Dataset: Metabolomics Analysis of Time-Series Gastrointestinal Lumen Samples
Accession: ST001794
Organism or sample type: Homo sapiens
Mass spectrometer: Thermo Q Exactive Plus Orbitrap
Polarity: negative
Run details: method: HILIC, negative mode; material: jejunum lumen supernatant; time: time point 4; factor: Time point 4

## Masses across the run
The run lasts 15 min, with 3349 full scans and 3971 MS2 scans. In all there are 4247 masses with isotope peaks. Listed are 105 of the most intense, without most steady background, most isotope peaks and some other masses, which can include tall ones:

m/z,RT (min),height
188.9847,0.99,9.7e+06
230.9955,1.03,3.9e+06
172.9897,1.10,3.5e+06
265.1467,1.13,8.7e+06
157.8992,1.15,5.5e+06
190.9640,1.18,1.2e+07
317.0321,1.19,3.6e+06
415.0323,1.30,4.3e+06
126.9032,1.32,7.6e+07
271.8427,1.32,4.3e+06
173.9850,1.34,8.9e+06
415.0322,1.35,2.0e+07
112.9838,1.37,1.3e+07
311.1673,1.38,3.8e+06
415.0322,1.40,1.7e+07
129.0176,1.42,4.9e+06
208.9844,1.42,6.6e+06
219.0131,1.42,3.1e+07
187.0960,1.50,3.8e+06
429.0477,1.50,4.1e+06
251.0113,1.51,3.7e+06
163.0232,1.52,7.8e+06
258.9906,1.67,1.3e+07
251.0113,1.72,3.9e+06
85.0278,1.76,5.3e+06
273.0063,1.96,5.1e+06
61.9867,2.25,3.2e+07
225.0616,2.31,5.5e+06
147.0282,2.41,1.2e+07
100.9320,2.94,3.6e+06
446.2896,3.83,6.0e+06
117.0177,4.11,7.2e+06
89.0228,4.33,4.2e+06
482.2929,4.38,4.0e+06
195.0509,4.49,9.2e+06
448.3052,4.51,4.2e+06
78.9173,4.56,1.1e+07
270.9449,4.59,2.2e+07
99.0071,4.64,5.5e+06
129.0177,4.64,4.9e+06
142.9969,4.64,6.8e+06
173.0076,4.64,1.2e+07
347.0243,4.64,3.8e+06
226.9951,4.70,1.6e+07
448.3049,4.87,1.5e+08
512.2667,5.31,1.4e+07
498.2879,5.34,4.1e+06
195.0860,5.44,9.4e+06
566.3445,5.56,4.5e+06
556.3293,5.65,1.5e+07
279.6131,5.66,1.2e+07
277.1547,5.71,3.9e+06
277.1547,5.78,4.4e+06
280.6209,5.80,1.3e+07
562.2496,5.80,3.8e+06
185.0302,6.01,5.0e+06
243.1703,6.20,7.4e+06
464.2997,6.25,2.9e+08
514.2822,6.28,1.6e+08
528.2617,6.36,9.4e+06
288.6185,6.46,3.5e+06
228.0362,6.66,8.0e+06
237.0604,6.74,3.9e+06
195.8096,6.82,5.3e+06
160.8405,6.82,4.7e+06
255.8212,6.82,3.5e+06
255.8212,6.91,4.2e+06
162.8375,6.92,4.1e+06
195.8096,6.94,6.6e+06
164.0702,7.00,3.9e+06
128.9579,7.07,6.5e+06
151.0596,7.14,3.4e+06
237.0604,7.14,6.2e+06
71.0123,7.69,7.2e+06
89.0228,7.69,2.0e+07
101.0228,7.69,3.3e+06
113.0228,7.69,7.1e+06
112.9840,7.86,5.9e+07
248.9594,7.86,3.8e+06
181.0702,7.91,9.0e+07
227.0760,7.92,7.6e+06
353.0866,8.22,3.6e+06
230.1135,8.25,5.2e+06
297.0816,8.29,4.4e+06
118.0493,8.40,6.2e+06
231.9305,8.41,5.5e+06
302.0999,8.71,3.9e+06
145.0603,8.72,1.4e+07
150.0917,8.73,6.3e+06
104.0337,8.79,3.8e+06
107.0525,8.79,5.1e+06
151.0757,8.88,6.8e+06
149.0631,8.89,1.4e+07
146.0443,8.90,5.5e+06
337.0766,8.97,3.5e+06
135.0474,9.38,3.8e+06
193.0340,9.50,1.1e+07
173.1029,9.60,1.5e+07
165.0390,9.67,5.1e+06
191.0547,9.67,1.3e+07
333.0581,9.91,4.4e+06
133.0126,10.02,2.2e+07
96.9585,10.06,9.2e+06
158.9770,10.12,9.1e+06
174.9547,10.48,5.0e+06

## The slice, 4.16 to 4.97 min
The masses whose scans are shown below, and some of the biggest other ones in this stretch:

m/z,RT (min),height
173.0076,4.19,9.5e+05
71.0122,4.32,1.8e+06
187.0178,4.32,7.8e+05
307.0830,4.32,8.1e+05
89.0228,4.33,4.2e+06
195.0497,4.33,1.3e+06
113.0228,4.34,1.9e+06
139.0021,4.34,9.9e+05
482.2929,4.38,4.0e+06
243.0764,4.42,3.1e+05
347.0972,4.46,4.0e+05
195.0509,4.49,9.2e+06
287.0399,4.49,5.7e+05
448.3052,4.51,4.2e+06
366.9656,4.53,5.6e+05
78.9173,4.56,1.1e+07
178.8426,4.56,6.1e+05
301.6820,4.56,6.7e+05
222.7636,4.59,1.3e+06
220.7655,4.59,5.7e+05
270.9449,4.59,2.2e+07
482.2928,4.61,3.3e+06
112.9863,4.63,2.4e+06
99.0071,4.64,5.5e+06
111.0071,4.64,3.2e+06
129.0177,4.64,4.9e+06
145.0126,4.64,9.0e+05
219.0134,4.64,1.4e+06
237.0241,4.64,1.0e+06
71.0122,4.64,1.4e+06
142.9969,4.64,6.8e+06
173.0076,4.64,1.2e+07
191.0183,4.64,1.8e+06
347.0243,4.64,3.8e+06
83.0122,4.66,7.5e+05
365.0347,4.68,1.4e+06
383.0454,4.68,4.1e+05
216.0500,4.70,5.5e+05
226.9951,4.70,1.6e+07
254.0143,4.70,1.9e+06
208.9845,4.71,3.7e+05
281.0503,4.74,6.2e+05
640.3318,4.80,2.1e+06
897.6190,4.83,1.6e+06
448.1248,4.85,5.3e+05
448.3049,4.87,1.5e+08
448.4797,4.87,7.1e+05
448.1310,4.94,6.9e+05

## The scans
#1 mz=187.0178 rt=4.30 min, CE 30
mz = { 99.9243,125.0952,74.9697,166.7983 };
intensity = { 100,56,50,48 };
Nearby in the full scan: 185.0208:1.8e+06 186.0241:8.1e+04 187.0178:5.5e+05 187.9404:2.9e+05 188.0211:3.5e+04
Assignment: Reads as inorganic or metal-containing ion. (p = 0.65)

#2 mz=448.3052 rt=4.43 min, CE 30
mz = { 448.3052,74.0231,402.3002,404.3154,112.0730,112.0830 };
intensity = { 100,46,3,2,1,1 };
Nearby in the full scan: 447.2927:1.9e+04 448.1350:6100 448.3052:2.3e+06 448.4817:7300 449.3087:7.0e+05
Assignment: The ion is C26H42NO5-. (p = 1.00). Likely class: Steroids and steroid derivatives.
Annotated peaks: 74.0231 C2H4NO2- | 402.3002 C25H40NO3- (loss of CH2O2) | 404.3154 C25H42NO3- (loss of CO2) | 448.3052 C26H42NO5- (precursor)

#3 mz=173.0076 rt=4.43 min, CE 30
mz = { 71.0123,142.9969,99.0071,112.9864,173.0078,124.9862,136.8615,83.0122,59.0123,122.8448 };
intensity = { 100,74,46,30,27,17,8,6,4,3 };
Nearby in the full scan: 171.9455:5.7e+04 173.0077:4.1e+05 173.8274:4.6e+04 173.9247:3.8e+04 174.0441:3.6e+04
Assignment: Neutral formula C6H6O6 ([M-H]-); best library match Dehydroascorbic acid, SMILES O=C1OC(C(O)CO)C(=O)C1=O. A positional isomer or stereoisomer could give the same spectrum. Class: Organoheterocyclic compounds > Lactones.
Annotated peaks: 59.0123 C2H3O2- acetate or sugar cross-ring ion | 71.0123 C3H3O2- | 83.0122 C4H3O2- (loss of C2H2O4) | 99.0071 C4H3O3- (loss of C2H2O3) | 112.9864 C4HO4- from *C1OC(=O)C(=O)C1=O | 142.9969 C5H3O5- (loss of CH2O) | 173.0078 C6H5O6- (precursor)

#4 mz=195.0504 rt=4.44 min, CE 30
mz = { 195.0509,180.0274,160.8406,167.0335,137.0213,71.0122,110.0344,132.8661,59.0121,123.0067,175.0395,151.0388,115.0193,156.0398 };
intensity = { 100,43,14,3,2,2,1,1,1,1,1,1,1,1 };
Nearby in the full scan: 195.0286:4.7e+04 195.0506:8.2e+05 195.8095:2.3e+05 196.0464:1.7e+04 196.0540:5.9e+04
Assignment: The ion is C7H7N4O3-. (p = 1.00). Likely class: Imidazopyrimidines.
Annotated peaks: 71.0122 C3H3O2- | 195.0509 C7H7N4O3- (precursor)

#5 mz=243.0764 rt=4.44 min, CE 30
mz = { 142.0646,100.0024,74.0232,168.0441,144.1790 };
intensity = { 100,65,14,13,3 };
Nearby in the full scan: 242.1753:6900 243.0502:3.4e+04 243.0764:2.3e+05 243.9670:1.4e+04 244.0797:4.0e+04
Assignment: The ion is C13H11N2O3-. (p = 1.00).
Annotated peaks: 74.0232 C2H4NO2- | 100.0024 C3H2NO3- | 142.0646 C10H8N- | 168.0441 C11H6NO- (loss of C2H5NO2)

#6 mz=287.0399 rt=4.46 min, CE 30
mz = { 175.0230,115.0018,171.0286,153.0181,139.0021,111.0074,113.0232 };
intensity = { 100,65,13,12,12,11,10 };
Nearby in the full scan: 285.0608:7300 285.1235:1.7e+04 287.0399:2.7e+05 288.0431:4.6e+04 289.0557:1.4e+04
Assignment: Likely formula C11H12O9 ([M-H]-, ion C11H11O9-). (p = 0.73).
Annotated peaks: 111.0074 C5H3O3- | 113.0232 C5H5O3- | 115.0018 C4H3O4- | 153.0181 C7H5O4- | 171.0286 C7H7O5- | 175.0230 C6H7O6-

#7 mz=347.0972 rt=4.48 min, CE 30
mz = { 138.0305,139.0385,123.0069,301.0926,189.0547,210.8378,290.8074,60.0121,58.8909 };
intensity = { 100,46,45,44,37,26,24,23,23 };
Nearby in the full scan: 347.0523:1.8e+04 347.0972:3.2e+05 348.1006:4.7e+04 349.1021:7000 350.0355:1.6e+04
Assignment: The ion is C14H19O10-. (p = 0.98). Likely class: Organooxygen compounds. A better scan would help confirm this.
Annotated peaks: 139.0385 C7H7O3- | 189.0547 C11H9O3-

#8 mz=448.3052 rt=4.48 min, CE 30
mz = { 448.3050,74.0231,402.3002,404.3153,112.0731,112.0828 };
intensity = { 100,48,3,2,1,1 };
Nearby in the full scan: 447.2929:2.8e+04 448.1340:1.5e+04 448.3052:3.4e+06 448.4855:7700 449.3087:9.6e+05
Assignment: The ion is C26H42NO5-. (p = 1.00). Likely class: Steroids and steroid derivatives.
Annotated peaks: 74.0231 C2H4NO2- | 402.3002 C25H40NO3- (loss of CH2O2) | 448.3050 C26H42NO5- (precursor)

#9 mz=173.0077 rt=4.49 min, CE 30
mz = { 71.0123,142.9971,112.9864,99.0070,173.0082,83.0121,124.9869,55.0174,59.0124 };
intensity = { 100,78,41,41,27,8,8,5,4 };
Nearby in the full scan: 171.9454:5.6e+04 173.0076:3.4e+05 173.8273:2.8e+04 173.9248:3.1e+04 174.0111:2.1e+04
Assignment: C6H6O6, seen as [M-H]-. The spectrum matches Dehydroascorbic acid, O=C1OC(C(O)CO)C(=O)C1=O (MSI level 2). Class: Lactones.
Annotated peaks: 55.0174 C3H3O- | 59.0124 C2H3O2- acetate or sugar cross-ring ion | 71.0123 C3H3O2- | 83.0121 C4H3O2- (loss of C2H2O4) | 99.0070 C4H3O3- (loss of C2H2O3) | 112.9864 C4HO4- from *C1OC(=O)C(=O)C1=O | 142.9971 C5H3O5- (loss of CH2O) | 173.0082 C6H5O6- (precursor)

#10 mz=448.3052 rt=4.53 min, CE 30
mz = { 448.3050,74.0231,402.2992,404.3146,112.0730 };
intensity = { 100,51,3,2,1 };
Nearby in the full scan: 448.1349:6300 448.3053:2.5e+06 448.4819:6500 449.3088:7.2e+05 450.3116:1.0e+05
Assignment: The ion is C26H42NO5-. (p = 1.00). Likely class: Steroids and steroid derivatives.
Annotated peaks: 74.0231 C2H4NO2- | 402.2992 C25H40NO3- (loss of CH2O2) | 404.3146 C25H42NO3- (loss of CO2) | 448.3050 C26H42NO5- (precursor)

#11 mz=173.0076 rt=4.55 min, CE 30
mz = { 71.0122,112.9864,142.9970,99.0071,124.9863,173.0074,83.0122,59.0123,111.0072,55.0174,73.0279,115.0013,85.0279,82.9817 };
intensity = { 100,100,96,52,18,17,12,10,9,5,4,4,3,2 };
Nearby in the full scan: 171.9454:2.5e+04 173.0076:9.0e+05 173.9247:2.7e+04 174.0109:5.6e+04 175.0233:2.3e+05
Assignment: [M-H]- of Dehydroascorbic acid (C6H6O6); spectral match. OCC(O)C1OC(=O)C(=O)C1=O.
Annotated peaks: 55.0174 C3H3O- | 59.0123 C2H3O2- acetate or sugar cross-ring ion | 71.0122 C3H3O2- | 73.0279 C3H5O2- (loss of C3O4) | 83.0122 C4H3O2- (loss of C2H2O4) | 85.0279 C4H5O2- (loss of C2O4) | 99.0071 C4H3O3- (loss of C2H2O3) | 111.0072 C5H3O3- (loss of CH2O3) | 112.9864 C4HO4- from *C1OC(=O)C(=O)C1=O | 115.0013 C4H3O4- (loss of C2H2O2) | 142.9970 C5H3O5- (loss of CH2O) | 173.0074 C6H5O6- (precursor)

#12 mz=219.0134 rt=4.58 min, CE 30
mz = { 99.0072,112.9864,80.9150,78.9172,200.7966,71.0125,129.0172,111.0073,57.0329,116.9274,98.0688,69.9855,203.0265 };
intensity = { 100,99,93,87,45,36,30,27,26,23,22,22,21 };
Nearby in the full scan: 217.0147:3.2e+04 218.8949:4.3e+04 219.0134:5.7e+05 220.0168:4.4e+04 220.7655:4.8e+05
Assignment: Comes out with scan 9, and the two masses fit one molecule, C6H6O6, as [M-H]- there and [M+HCOO]- here. So this ion is probably C7H7O8-.
Annotated peaks: 57.0329 C3H5O- | 71.0125 C3H3O2- | 99.0072 C4H3O3- | 111.0073 C5H3O3- | 112.9864 C4HO4- | 129.0172 C5H5O4- (loss of C2H2O4)

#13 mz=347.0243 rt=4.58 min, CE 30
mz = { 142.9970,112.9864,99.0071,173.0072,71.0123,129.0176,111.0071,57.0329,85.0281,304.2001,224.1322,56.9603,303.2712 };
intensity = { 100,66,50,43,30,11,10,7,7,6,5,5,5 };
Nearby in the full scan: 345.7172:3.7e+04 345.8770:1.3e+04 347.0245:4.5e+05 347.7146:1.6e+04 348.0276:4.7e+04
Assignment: The ion is C12H11O12-. (p = 0.99).
Annotated peaks: 57.0329 C3H5O- | 71.0123 C3H3O2- | 85.0281 C4H5O2- | 99.0071 C4H3O3- | 111.0071 C5H3O3- | 112.9864 C4HO4- | 129.0176 C5H5O4- | 142.9970 C5H3O5- | 173.0072 C6H5O6-

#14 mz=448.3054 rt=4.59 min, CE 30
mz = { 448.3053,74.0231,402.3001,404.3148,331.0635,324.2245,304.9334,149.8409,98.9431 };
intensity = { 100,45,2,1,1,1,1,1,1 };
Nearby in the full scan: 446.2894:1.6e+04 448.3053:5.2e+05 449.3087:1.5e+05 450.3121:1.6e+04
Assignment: The ion is C26H42NO5-. (p = 1.00). Likely class: Steroids and steroid derivatives.
Annotated peaks: 74.0231 C2H4NO2- | 448.3053 C26H42NO5- (precursor)

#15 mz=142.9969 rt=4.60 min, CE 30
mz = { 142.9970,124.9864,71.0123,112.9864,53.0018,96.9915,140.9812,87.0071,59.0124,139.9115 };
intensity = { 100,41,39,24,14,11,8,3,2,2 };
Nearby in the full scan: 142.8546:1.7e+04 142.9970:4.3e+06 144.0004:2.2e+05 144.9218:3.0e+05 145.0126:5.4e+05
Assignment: Comes out with scan 9, which has this ion among its fragments, so it may be a piece formed before the scan. Without that clue: The ion is C5H3O5-. (p = 1.00).
Annotated peaks: 53.0018 C3HO- (loss of C2H2O4) | 59.0124 C2H3O2- (loss of C3O3) | 71.0123 C3H3O2- (loss of C2O3) | 87.0071 C3H3O3- (loss of C2O2) | 96.9915 C4HO3- (loss of CH2O2) | 112.9864 C4HO4- (loss of CH2O) | 142.9970 C5H3O5- (precursor)

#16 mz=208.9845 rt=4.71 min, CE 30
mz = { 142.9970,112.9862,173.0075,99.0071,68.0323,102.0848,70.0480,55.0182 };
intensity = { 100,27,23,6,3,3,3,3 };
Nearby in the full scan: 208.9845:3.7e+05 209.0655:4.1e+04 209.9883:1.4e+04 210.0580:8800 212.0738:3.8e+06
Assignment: Likely Dehydroascorbic acid, O=C1OC(C(O)CO)C(=O)C1=O (C6H6O6, [M+Cl]-). (p = 0.80).
Chance of each structure for C6H6O6 [M+Cl]-: 0.80 Dehydroascorbic acid, O=C1OC(C(O)CO)C(=O)C1=O | 0.20 something else
Annotated peaks: 99.0071 C4H3O3- | 112.9862 C4HO4- from *C1OC(=O)C(=O)C1=O | 142.9970 C5H3O5- from *C(O)C1OC(=O)C(=O)C1=O | 173.0075 C6H5O6- (loss of HCl)

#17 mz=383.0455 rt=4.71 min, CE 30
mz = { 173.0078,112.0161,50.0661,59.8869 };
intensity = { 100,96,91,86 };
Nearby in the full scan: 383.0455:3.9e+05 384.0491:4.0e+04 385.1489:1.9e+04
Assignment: Ion formula probably C12H15O14-. (p = 0.51).
Annotated peaks: 173.0078 C6H5O6-

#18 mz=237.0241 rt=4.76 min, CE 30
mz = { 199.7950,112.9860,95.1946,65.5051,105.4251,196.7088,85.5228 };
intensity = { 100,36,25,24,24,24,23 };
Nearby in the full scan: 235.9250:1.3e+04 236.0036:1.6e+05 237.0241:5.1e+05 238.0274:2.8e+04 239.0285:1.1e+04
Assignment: The ion is C7H9O9-. Another ion of the same compound would help confirm this. Much of the strong signal is not assigned to this ion.

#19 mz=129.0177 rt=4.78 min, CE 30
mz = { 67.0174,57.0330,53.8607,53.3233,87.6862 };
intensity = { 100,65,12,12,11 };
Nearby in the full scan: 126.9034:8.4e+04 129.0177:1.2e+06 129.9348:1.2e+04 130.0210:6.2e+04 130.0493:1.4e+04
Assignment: Appears at about the same time as scan 13, whose fragments include this mass, so it may be a piece formed before the scan. Going by this scan only: The ion is C5H5O4-. (p = 1.00).
Annotated peaks: 57.0330 C3H5O- (loss of C2O3) | 67.0174 C4H3O- (loss of CH2O3)

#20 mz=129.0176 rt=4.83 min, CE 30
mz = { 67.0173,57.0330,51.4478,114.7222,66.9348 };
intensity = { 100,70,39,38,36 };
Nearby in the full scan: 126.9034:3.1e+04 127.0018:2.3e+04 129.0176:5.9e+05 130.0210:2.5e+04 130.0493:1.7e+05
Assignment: This mass peaks at the same time as that of scan 13, whose fragments include this mass, so it may be a piece broken off in the ion source. Without that clue: The ion is C5H5O4-. A better scan would help confirm this. (p = 0.98).
Annotated peaks: 57.0330 C3H5O- (loss of C2O3) | 67.0173 C4H3O- (loss of CH2O3)

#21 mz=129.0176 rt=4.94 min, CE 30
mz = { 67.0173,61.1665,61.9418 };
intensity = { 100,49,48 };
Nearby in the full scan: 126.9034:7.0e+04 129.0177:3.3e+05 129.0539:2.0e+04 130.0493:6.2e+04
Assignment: This mass peaks at the same time as that of scan 13, whose fragments include this mass, so it may be a piece broken off in the ion source. From this scan alone: The ion is C5H5O4-. A better scan would help confirm this. (p = 0.96).
Annotated peaks: 67.0173 C4H3O- (loss of CH2O3)

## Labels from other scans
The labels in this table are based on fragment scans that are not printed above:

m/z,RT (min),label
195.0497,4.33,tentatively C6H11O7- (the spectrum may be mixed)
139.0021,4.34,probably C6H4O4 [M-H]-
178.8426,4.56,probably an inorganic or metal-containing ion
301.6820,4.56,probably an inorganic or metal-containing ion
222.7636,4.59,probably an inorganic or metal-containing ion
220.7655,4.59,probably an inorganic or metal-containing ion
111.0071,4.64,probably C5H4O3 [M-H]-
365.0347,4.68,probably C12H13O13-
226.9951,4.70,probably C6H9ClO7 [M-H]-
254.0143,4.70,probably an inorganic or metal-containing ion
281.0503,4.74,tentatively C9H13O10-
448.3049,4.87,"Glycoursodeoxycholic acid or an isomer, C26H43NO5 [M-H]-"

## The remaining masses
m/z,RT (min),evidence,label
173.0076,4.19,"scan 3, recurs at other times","putatively Dehydroascorbic acid, C6H6O6 [M-H]- (perhaps background, or a peak's tail)"
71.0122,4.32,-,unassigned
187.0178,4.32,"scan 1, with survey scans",probably an isotope peak of 185.0208
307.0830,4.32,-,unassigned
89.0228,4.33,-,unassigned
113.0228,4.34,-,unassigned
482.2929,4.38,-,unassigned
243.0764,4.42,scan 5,C13H11N2O3-
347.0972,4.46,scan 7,probably C14H19O10-
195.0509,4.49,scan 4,C7H7N4O3-
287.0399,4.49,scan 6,probably C11H12O9 [M-H]-
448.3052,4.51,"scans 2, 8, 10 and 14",C26H42NO5-
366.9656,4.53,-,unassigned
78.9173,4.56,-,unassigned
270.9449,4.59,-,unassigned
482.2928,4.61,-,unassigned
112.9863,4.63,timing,probably an in-source fragment of the molecule that gives 173.0076 (putatively Dehydroascorbic acid)
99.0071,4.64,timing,probably an in-source fragment of the molecule that gives 173.0076 (putatively Dehydroascorbic acid)
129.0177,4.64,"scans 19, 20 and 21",C5H5O4-
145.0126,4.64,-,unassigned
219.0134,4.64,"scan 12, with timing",probably [M+HCOO]- of the molecule that gives 173.0076 (putatively Dehydroascorbic acid)
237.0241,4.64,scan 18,probably C7H9O9- (the spectrum may be mixed)
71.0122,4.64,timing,probably an in-source fragment of the molecule that gives 173.0076 (putatively Dehydroascorbic acid)
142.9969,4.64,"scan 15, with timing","C5H3O5-, probably an in-source fragment of the molecule that gives 173.0076 (putatively Dehydroascorbic acid)"
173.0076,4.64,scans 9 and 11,"putatively Dehydroascorbic acid, C6H6O6 [M-H]-"
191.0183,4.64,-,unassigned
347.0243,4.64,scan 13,C12H11O12-
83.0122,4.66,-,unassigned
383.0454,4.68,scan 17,tentatively C12H15O14-
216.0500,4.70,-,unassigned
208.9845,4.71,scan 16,"likely Dehydroascorbic acid, C6H6O6 [M+Cl]-"
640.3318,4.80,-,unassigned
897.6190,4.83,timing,probably [2M-H]- of the molecule that gives 448.3049 (Glycoursodeoxycholic acid or an isomer)
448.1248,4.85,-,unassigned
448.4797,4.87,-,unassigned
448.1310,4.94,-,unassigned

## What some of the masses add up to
- At 4.64 min, 6 masses probably come from one molecule, putatively Dehydroascorbic acid (C6H6O6): 173.0076 [M-H]-, 219.0134 [M+HCOO]-, 71.0122 fragment, 99.0071 fragment, 112.9863 fragment and 142.9969 fragment.
- At 4.87 min, 2 masses probably come from one molecule, Glycoursodeoxycholic acid or an isomer (C26H43NO5): 448.3049 [M-H]- and 897.6190 [2M-H]-.